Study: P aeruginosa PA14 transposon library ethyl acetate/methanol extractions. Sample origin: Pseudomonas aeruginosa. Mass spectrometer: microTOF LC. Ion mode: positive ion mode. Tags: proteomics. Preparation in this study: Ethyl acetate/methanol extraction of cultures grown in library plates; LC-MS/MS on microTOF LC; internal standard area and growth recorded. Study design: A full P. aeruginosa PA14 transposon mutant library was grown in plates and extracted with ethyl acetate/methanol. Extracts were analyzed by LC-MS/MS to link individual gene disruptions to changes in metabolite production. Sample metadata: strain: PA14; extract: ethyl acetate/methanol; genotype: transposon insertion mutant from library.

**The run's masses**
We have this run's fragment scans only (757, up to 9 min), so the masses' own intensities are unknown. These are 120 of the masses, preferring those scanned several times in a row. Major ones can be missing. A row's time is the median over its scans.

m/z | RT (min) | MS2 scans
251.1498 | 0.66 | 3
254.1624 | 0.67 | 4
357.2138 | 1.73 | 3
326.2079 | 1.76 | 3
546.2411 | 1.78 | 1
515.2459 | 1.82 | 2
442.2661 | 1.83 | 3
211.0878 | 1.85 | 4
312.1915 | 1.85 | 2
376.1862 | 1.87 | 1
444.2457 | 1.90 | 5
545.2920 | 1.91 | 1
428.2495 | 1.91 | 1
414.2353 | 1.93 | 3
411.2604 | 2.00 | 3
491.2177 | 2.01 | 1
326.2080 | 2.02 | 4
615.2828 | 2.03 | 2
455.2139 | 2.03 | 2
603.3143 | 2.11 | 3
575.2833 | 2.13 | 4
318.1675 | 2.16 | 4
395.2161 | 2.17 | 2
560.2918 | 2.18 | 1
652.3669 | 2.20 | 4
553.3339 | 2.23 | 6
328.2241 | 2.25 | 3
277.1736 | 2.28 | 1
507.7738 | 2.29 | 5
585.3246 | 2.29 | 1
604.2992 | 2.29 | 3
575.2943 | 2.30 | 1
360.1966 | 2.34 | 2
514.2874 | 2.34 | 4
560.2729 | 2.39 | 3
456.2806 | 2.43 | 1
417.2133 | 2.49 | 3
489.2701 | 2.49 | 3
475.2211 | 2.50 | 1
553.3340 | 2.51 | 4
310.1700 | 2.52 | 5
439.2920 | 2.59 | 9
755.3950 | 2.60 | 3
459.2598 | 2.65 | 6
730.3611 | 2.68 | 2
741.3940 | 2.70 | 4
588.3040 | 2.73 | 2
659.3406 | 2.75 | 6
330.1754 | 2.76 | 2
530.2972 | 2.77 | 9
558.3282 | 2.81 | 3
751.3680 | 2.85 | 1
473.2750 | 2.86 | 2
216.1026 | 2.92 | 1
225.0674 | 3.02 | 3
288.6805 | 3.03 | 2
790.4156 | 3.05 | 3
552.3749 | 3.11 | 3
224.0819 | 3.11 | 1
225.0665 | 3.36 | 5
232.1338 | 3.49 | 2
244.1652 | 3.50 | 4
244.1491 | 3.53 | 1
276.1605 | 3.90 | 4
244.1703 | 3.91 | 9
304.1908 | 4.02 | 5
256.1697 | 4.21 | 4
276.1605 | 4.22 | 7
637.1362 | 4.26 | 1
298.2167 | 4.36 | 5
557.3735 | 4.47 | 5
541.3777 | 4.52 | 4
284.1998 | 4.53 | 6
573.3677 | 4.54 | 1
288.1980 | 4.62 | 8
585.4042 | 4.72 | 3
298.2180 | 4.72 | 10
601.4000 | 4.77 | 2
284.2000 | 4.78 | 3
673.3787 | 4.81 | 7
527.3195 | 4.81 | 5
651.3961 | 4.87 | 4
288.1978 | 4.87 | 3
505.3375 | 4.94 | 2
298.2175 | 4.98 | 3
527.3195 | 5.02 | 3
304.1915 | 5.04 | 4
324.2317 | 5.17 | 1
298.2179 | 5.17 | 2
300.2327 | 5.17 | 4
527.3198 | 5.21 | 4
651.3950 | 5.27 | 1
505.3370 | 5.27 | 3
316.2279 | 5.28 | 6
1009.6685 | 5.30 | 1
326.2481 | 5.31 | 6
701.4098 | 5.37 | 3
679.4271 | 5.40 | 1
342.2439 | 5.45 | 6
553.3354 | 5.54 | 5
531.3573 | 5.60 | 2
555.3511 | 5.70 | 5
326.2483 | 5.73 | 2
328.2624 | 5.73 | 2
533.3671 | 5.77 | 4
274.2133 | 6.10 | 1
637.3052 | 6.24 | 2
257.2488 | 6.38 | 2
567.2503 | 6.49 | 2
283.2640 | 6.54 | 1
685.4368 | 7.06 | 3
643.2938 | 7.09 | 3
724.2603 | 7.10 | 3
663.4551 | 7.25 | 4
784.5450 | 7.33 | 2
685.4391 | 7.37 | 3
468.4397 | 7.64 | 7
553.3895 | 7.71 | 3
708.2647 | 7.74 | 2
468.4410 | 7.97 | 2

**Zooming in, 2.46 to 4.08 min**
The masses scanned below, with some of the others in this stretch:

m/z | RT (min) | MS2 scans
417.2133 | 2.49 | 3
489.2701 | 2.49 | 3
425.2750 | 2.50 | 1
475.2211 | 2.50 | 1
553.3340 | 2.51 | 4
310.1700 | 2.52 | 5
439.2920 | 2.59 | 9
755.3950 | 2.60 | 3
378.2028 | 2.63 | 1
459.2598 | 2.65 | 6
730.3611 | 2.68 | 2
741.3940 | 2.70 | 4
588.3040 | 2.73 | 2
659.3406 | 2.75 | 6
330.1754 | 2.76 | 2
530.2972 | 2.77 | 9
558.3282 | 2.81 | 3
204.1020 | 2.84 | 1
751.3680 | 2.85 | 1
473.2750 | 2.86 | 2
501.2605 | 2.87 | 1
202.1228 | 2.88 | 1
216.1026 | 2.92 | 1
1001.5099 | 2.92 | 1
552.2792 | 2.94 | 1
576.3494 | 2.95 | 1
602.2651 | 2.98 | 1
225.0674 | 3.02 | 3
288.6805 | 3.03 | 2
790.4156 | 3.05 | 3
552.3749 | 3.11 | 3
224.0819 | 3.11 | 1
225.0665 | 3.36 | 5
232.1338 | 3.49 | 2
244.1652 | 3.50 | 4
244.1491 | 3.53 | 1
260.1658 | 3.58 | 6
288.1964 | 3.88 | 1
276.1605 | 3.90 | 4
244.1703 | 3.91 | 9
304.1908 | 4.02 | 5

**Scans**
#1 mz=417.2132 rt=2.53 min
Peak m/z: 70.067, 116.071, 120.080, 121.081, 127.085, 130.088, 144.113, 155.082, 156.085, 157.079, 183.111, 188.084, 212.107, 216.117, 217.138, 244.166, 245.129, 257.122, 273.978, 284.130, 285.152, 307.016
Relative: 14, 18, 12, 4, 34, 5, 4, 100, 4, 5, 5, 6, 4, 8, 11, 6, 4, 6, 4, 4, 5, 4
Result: Tentative composition C21H29N4O5+. (p = 0.58).
Annotated peaks:
- 285.152 C12H21N4O4+
- 284.130 C17H18NO3+
- 257.122 C10H17N4O4+
- 245.129 C14H17N2O2+
- 244.166 C11H22N3O3+
- 212.107 C14H14NO+
- 183.111 C9H15N2O2+
- 155.082 C7H11N2O2+
- 144.113 C6H14N3O+
- 127.085 C6H11N2O+
- 120.080 C8H10N+
- 116.071 C5H10NO2+
- 70.067 C4H8N+
Structure candidates for C21H28N4O5 [M+H]+, most likely first:
- NC(Cc1ccccc1)C(=O)N1CCCC1C(=O)NCC(=O)N1CCCC1C(=O)O 0.21
- NCC(=O)N1CCCC1C(=O)NC(Cc1ccccc1)C(=O)N1CCCC1C(=O)O (in silico) 0.04
- none of these 0.75

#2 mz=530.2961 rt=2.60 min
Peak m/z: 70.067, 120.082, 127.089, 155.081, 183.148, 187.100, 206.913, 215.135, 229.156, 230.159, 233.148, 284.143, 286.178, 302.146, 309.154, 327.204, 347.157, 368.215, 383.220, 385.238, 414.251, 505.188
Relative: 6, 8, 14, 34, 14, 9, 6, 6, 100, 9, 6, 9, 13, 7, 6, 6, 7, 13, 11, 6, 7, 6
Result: Tentative composition C27H40N5O6+. (p = 0.58).
Annotated peaks:
- 414.251 C22H32N5O3+
- 347.157 C18H23N2O5+
- 309.154 C14H21N4O4+
- 233.148 C10H21N2O4+
- 229.156 C11H21N2O3+
- 155.081 C7H11N2O2+
- 120.082 C8H10N+
- 70.067 C4H8N+
Structure candidates for C27H39N5O6 [M+H]+, most likely first:
- CCC(C)C(NC(=O)C1CCCN1C(=O)C(Cc1ccccc1)NC(=O)C1CCCN1C(=O)CN)C(=O)O 0.31
- none of these 0.69

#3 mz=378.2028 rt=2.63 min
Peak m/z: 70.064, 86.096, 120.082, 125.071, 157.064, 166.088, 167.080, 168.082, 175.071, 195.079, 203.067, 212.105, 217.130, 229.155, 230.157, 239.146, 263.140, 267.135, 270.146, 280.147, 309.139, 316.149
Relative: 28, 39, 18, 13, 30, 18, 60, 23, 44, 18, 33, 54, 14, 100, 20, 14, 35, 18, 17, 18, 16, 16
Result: Probably not a sample metabolite as such: magnesium adduct ion, MgC18H30N2O5+. (p = 0.60)

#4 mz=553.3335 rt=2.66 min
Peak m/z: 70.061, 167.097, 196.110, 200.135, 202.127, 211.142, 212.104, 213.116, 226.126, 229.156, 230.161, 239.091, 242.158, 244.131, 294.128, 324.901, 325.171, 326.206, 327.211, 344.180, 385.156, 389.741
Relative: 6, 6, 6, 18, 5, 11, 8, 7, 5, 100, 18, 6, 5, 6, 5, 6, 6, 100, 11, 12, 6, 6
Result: [M+H]+ of C26H44N6O7; a weak lead is CCC(C)C(NC(=O)C(N)CC(N)=O)C(=O)N1CCCC1C(=O)N1CCCC1C(=O)NC(CC(C)C)C(=O)O or something close to it. This scan alone may not settle the call. (p = 0.52).
Annotated peaks:
- 344.180 C15H26N3O6+
- 325.171 C11H25N4O7+
- 229.156 C11H21N2O3+
- 212.104 C9H14N3O3+
Structure candidates for C26H44N6O7 [M+H]+, most likely first:
- CCC(C)C(NC(=O)C(N)CC(N)=O)C(=O)N1CCCC1C(=O)N1CCCC1C(=O)NC(CC(C)C)C(=O)O 0.28
- CCC(C)C(NC(=O)C1CCCN1C(=O)C1CCCN1C(=O)C(NC(=O)C(N)CC(N)=O)C(C)CC)C(=O)O (in silico) 0.08
- none of these 0.64

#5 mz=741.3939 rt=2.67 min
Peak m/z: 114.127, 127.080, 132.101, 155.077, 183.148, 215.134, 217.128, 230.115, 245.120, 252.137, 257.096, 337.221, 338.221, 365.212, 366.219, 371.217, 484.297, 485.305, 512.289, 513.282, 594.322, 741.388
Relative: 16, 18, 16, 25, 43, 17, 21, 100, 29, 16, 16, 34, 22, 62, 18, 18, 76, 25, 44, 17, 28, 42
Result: Tentative composition C36H53N8O9+. (p = 0.58).
Annotated peaks:
- 741.388 precursor
- 252.137 C17H18NO+
- 183.148 C10H19N2O+
- 114.127 C7H16N+
Structure candidates for C36H52N8O9 [M+H]+, most likely first:
- CCC(C)C(NC(=O)C1CCCN1C(=O)CNC(=O)C1CCCN1C(=O)C(N)Cc1ccccc1)C(=O)N1CCCC1C(=O)NC(CC(N)=O)C(=O)O 0.21
- none of these 0.79

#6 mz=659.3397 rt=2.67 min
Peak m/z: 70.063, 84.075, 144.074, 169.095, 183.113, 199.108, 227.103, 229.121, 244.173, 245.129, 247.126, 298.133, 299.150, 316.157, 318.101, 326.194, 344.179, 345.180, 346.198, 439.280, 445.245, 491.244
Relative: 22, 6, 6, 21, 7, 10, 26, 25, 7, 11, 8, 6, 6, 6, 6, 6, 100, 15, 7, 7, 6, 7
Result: Tentative composition C32H47N6O9+. (p = 0.58).
Annotated peaks:
- 247.126 C10H19N2O5+
- 245.129 C14H17N2O2+
- 199.108 C9H15N2O3+
- 183.113 C9H15N2O2+
Structure candidates for C32H46N6O9 [M+H]+, most likely first:
- CC(NC(=O)C1CCCN1)C(=O)NC(Cc1ccccc1)C(=O)N1CCCC1C(=O)NC(CCCCNC(=O)CCC(=O)O)C(=O)O (in silico) 0.11
- CC(NC(=O)C(N)C(C)C)C(=O)N1CCCC1C(=O)NC(Cc1ccccc1)C(=O)N1CCCC1C(=O)NC(CCC(=O)O)C(=O)O 0.03
- none of these 0.86

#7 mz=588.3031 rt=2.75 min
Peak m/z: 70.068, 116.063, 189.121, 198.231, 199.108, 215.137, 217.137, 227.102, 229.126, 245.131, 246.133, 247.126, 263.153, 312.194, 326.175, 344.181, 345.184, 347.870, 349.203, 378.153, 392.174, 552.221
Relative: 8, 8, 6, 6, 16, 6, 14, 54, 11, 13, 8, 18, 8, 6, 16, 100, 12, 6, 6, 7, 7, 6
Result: Tentative composition C29H42N5O8+. (p = 0.58).
Annotated peaks:
- 378.153 C19H24NO7+
- 247.126 C10H19N2O5+
- 227.102 C10H15N2O4+
- 199.108 C9H15N2O3+
Structure candidates for C29H41N5O8 [M+H]+, most likely first:
- CC(C)C(NC(=O)C(CCC(=O)O)NC(=O)C1CCCN1C(=O)C1CCCN1C(=O)C(N)Cc1ccccc1)C(=O)O (in silico) 0.11
- none of these 0.89

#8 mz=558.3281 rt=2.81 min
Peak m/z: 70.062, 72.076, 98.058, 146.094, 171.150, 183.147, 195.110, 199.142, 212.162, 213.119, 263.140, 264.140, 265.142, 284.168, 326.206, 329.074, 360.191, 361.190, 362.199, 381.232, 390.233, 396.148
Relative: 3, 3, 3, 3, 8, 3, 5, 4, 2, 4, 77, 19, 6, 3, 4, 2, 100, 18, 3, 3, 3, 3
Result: Likely CC(C)C(N)C(=O)NC(C(=O)N1CCCC1C(=O)N1CCCC1C(=O)NC(Cc1ccccc1)C(=O)O)C(C)C or a close isomer (C29H43N5O6, [M+H]+). (p = 0.76). Class: Polypeptides.
Annotated peaks:
- 361.190 C18H25N4O4+
- 264.140 C18H18NO+
- 195.110 C5H15N4O4+
- 171.150 C9H19N2O+

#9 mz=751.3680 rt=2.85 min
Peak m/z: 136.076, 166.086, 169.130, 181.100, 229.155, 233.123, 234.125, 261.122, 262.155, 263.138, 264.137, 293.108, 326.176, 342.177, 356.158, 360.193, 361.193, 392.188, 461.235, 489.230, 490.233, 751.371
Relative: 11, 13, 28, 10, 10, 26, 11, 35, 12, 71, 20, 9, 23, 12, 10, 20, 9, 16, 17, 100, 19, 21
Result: Likely CC(C)C(NC(=O)C1CCCN1C(=O)C(N)Cc1ccc(O)cc1)C(=O)NC(CCC(=O)O)C(=O)N1CCCC1C(=O)NC(Cc1ccccc1)C(=O)O or a close isomer (C38H50N6O10, [M+H]+). (p = 0.73).
Annotated peaks:
- 751.371 precursor
- 326.176 C20H24NO3+
- 262.155 C14H20N3O2+
- 233.123 C8H17N4O4+
- 229.155 C11H21N2O3+
- 181.100 C14H13+
- 166.086 C9H12NO2+
- 136.076 C8H10NO+

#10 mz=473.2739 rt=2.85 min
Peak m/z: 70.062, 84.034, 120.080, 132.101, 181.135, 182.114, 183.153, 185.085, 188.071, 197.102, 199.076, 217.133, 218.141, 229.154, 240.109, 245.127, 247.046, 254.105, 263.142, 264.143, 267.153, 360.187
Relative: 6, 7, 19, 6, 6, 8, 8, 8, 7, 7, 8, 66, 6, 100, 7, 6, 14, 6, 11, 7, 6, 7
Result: Likely formula C25H36N4O5 ([M+H]+, ion C25H37N4O5+). This scan alone may not settle the call. (p = 0.81).
Annotated peaks:
- 263.142 C19H19O+
- 247.046 C10H7N4O4+
- 229.154 C11H21N2O3+
- 217.133 C13H17N2O+
- 199.076 C13H11O2+
- 197.102 C8H13N4O2+
- 188.071 C11H10NO2+
- 182.114 C5H16N3O4+
- 181.135 C10H17N2O+
- 120.080 C8H10N+
Structure candidates for C25H36N4O5 [M+H]+, most likely first:
- CCC(C)C(NC(=O)C1CCCN1C(=O)C(Cc1ccccc1)NC(=O)C1CCCN1)C(=O)O (in silico) 0.15
- CC(C)CC(NC(=O)C1CCCN1C(=O)C(Cc1ccccc1)NC(=O)C1CCCN1)C(=O)O (in silico) 0.03
- none of these 0.82

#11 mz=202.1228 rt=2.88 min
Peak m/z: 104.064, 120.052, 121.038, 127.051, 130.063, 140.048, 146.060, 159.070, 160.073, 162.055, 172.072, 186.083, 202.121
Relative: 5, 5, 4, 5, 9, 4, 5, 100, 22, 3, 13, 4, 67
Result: Likely formula C13H15NO ([M+H]+, ion C13H16NO+). (p = 0.86). Class: Quinolines and derivatives.
Annotated peaks:
- 202.121 precursor
- 146.060 C9H8NO+ loss of C4H8
- 130.063 C9H8N+ loss of C4H8O
Structure candidates for C13H15NO [M+H]+, most likely first:
- 2-butyl-1H-quinolin-4-one, CCCCc1cc(=O)c2ccccc2[nH]1 0.37
- none of these 0.63

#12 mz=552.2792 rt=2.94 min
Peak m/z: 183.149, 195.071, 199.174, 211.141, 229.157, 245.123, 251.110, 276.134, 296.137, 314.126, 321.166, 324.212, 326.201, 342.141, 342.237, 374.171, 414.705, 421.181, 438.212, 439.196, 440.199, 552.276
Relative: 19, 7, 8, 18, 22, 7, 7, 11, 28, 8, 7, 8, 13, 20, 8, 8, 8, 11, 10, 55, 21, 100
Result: Likely formula C27H39N5O6 ([M+Na]+, ion C27H39N5NaO6+). This ion alone may not settle the call. (p = 0.70).
Annotated peaks:
- 552.276 precursor
- 421.181 C21H26N4NaO4+
- 251.110 C9H16N4NaO3+
- 195.071 C4H11N4O5+
- 183.149 C10H19N2O+

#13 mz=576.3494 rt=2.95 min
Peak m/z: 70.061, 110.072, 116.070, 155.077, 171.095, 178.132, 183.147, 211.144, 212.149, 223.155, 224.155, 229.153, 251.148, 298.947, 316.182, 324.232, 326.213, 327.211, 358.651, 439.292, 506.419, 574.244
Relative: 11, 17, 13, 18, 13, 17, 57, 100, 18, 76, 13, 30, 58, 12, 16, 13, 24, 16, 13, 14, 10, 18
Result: Tentative composition C28H46N7O6+. This scan alone may not settle the call. (p = 0.63).
Annotated peaks:
- 316.182 C21H22N3+
- 229.153 C11H21N2O3+
- 211.144 C11H19N2O2+
Structure candidates for C28H45N7O6 [M+H]+, most likely first:
- CC(C)CC(NC(=O)C1CCCN1C(=O)C(CC(C)C)NC(=O)C(N)Cc1cnc[nH]1)C(=O)N1CCCC1C(=O)O 0.09
- CC(C)CC(N)C(=O)NC(Cc1cnc[nH]1)C(=O)N1CCCC1C(=O)NC(CC(C)C)C(=O)N1CCCC1C(=O)O (in silico) 0.04
- CCC(C)C(NC(=O)C1CCCN1C(=O)C(NC(=O)C(N)Cc1cnc[nH]1)C(C)CC)C(=O)N1CCCC1C(=O)O (in silico) 0.03
- none of these 0.84

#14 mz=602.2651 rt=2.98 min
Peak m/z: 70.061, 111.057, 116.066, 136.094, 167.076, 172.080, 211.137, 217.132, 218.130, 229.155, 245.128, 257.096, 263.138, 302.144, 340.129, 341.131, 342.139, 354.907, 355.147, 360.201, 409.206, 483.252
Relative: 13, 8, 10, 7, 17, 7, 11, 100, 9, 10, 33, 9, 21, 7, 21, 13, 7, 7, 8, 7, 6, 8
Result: Likely formula C29H39N5O7S ([M+H]+, ion C29H40N5O7S+). This scan alone may not settle the call. (p = 0.87).
Annotated peaks:
- 245.128 C14H17N2O2+
- 229.155 C11H21N2O3+
- 217.132 C13H17N2O+
- 172.080 C8H14NOS+
- 111.057 C5H7N2O+
Structure candidates for C29H39N5O7S [M+H]+, most likely first:
- CSCCC(NC(=O)C1CCC(=O)N1)C(=O)N1CCCC1C(=O)NC(Cc1ccccc1)C(=O)N1CCCC1C(=O)O (in silico) 0.18
- none of these 0.82

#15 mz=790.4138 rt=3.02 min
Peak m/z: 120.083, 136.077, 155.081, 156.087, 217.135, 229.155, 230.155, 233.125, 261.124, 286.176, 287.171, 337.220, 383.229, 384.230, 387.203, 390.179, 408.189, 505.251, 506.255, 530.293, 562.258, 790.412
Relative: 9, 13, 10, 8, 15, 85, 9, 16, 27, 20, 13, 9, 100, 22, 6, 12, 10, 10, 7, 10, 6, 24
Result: [M+H]+ of C41H55N7O9; a weak lead is CCC(C)C(NC(=O)C1CCCN1C(=O)CNC(=O)C1CCCN1C(=O)C(Cc1ccccc1)NC(=O)C1CCCN1C(=O)C(N)Cc1ccc(O)cc1)C(=O)O or something close to it. (p = 0.69).
Annotated peaks:
- 790.412 precursor
- 261.124 C14H17N2O3+
- 233.125 C8H17N4O4+
- 230.155 C15H20NO+
- 229.155 C11H21N2O3+
- 217.135 C13H17N2O+
- 156.087 C5H10N5O+
- 155.081 C7H11N2O2+
- 136.077 C8H10NO+

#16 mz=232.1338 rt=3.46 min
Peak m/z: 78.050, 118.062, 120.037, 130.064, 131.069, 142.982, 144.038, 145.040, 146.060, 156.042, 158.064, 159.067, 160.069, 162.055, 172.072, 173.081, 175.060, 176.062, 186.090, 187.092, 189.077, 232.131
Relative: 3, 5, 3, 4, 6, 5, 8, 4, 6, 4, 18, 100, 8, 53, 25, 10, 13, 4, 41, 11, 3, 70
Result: Likely formula C14H17NO2 ([M+H]+, ion C14H18NO2+). This scan alone may not settle the call. (p = 0.89).
Annotated peaks:
- 232.131 precursor
- 186.090 C12H12NO+ loss of C2H6O
- 162.055 C9H8NO2+ loss of C5H10
- 146.060 C9H8NO+ loss of C5H10O
Structure candidates for C14H17NO2 [M+H]+, most likely first:
- 1-hydroxy-2-pentylquinolin-4-one, CCCCCc1cc(=O)c2ccccc2n1O 0.41
- none of these 0.59

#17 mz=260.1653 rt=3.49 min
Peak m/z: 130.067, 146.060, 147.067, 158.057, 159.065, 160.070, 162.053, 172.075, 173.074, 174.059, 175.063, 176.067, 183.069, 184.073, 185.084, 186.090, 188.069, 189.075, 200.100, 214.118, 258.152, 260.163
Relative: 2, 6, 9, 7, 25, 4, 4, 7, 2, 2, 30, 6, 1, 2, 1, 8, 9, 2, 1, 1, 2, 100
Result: Probably not a sample metabolite as such: calcium adduct ion, CaC15H26N+. (p = 0.70)

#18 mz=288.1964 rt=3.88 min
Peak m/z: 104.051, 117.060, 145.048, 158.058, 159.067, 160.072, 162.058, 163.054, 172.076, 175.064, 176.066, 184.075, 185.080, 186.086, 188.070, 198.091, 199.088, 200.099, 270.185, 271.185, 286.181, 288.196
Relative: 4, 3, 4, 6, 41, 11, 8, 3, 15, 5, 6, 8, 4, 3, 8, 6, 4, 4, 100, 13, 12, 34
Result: Tentative composition C18H26NO2+. This scan alone may not settle the call. (p = 0.87).
Annotated peaks:
- 288.196 precursor
- 270.185 C18H24NO+ loss of H2O
- 188.070 C11H10NO2+
- 172.076 C11H10NO+
- 104.051 C7H6N+

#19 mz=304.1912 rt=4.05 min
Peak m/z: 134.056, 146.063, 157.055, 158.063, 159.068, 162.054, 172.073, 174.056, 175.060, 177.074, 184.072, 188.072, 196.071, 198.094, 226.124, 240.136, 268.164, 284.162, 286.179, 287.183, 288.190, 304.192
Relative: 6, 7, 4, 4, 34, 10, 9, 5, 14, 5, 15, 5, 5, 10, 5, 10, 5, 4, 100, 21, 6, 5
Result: Tentative composition C18H26NO3+. (p = 0.82).
Annotated peaks:
- 304.192 precursor
- 286.179 C18H24NO2+ loss of H2O
- 240.136 C16H18NO+
- 226.124 C15H16NO+
- 188.072 C11H10NO2+
- 174.056 C10H8NO2+
- 162.054 C9H8NO2+

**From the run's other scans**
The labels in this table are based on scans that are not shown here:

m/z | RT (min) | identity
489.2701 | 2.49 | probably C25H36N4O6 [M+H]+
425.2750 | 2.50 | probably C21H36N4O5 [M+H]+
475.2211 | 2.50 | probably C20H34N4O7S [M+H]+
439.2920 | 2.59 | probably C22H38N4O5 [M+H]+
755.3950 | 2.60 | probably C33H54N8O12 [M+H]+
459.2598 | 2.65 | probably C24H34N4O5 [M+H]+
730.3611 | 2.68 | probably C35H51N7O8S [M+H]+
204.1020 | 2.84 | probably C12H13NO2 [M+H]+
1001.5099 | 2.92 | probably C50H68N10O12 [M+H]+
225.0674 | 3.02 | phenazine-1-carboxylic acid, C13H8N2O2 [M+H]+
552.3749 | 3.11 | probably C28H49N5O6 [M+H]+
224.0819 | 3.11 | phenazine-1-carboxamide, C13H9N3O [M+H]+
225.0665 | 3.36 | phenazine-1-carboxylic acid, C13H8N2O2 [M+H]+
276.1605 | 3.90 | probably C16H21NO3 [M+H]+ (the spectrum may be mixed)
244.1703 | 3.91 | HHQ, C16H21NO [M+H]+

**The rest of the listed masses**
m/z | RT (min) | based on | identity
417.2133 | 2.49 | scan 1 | tentatively C21H29N4O5+
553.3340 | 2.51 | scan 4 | tentatively CCC(C)C(NC(=O)C(N)CC(N)=O)C(=O)N1CCCC1C(=O)N1CCCC1C(=O)NC(CC(C)C)C(=O)O or an isomer, C26H44N6O7 [M+H]+
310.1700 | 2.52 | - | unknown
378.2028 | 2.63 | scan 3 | probably a magnesium adduct ion
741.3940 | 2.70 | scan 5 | tentatively C36H53N8O9+
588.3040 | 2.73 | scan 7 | tentatively C29H42N5O8+
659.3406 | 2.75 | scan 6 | tentatively C32H47N6O9+
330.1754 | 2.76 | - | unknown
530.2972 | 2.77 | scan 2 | tentatively C27H40N5O6+
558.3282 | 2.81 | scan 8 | likely CC(C)C(N)C(=O)NC(C(=O)N1CCCC1C(=O)N1CCCC1C(=O)NC(Cc1ccccc1)C(=O)O)C(C)C or an isomer, C29H43N5O6 [M+H]+
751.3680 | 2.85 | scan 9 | likely CC(C)C(NC(=O)C1CCCN1C(=O)C(N)Cc1ccc(O)cc1)C(=O)NC(CCC(=O)O)C(=O)N1CCCC1C(=O)NC(Cc1ccccc1)C(=O)O or an isomer, C38H50N6O10 [M+H]+
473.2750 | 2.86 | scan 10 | probably C25H36N4O5 [M+H]+
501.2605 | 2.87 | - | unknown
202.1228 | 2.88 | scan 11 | probably C13H15NO [M+H]+
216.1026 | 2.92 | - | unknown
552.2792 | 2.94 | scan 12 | probably C27H39N5O6 [M+Na]+
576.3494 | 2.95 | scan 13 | tentatively C28H46N7O6+
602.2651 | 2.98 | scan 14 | probably C29H39N5O7S [M+H]+
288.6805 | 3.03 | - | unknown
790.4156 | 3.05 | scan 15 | tentatively CCC(C)C(NC(=O)C1CCCN1C(=O)CNC(=O)C1CCCN1C(=O)C(Cc1ccccc1)NC(=O)C1CCCN1C(=O)C(N)Cc1ccc(O)cc1)C(=O)O or an isomer, C41H55N7O9 [M+H]+
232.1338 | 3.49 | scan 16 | probably C14H17NO2 [M+H]+
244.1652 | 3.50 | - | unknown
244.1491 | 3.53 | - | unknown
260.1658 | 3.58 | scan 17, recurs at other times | probably a calcium adduct ion (perhaps background, or a peak's tail)
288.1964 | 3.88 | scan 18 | tentatively C18H26NO2+
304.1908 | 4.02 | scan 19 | tentatively C18H26NO3+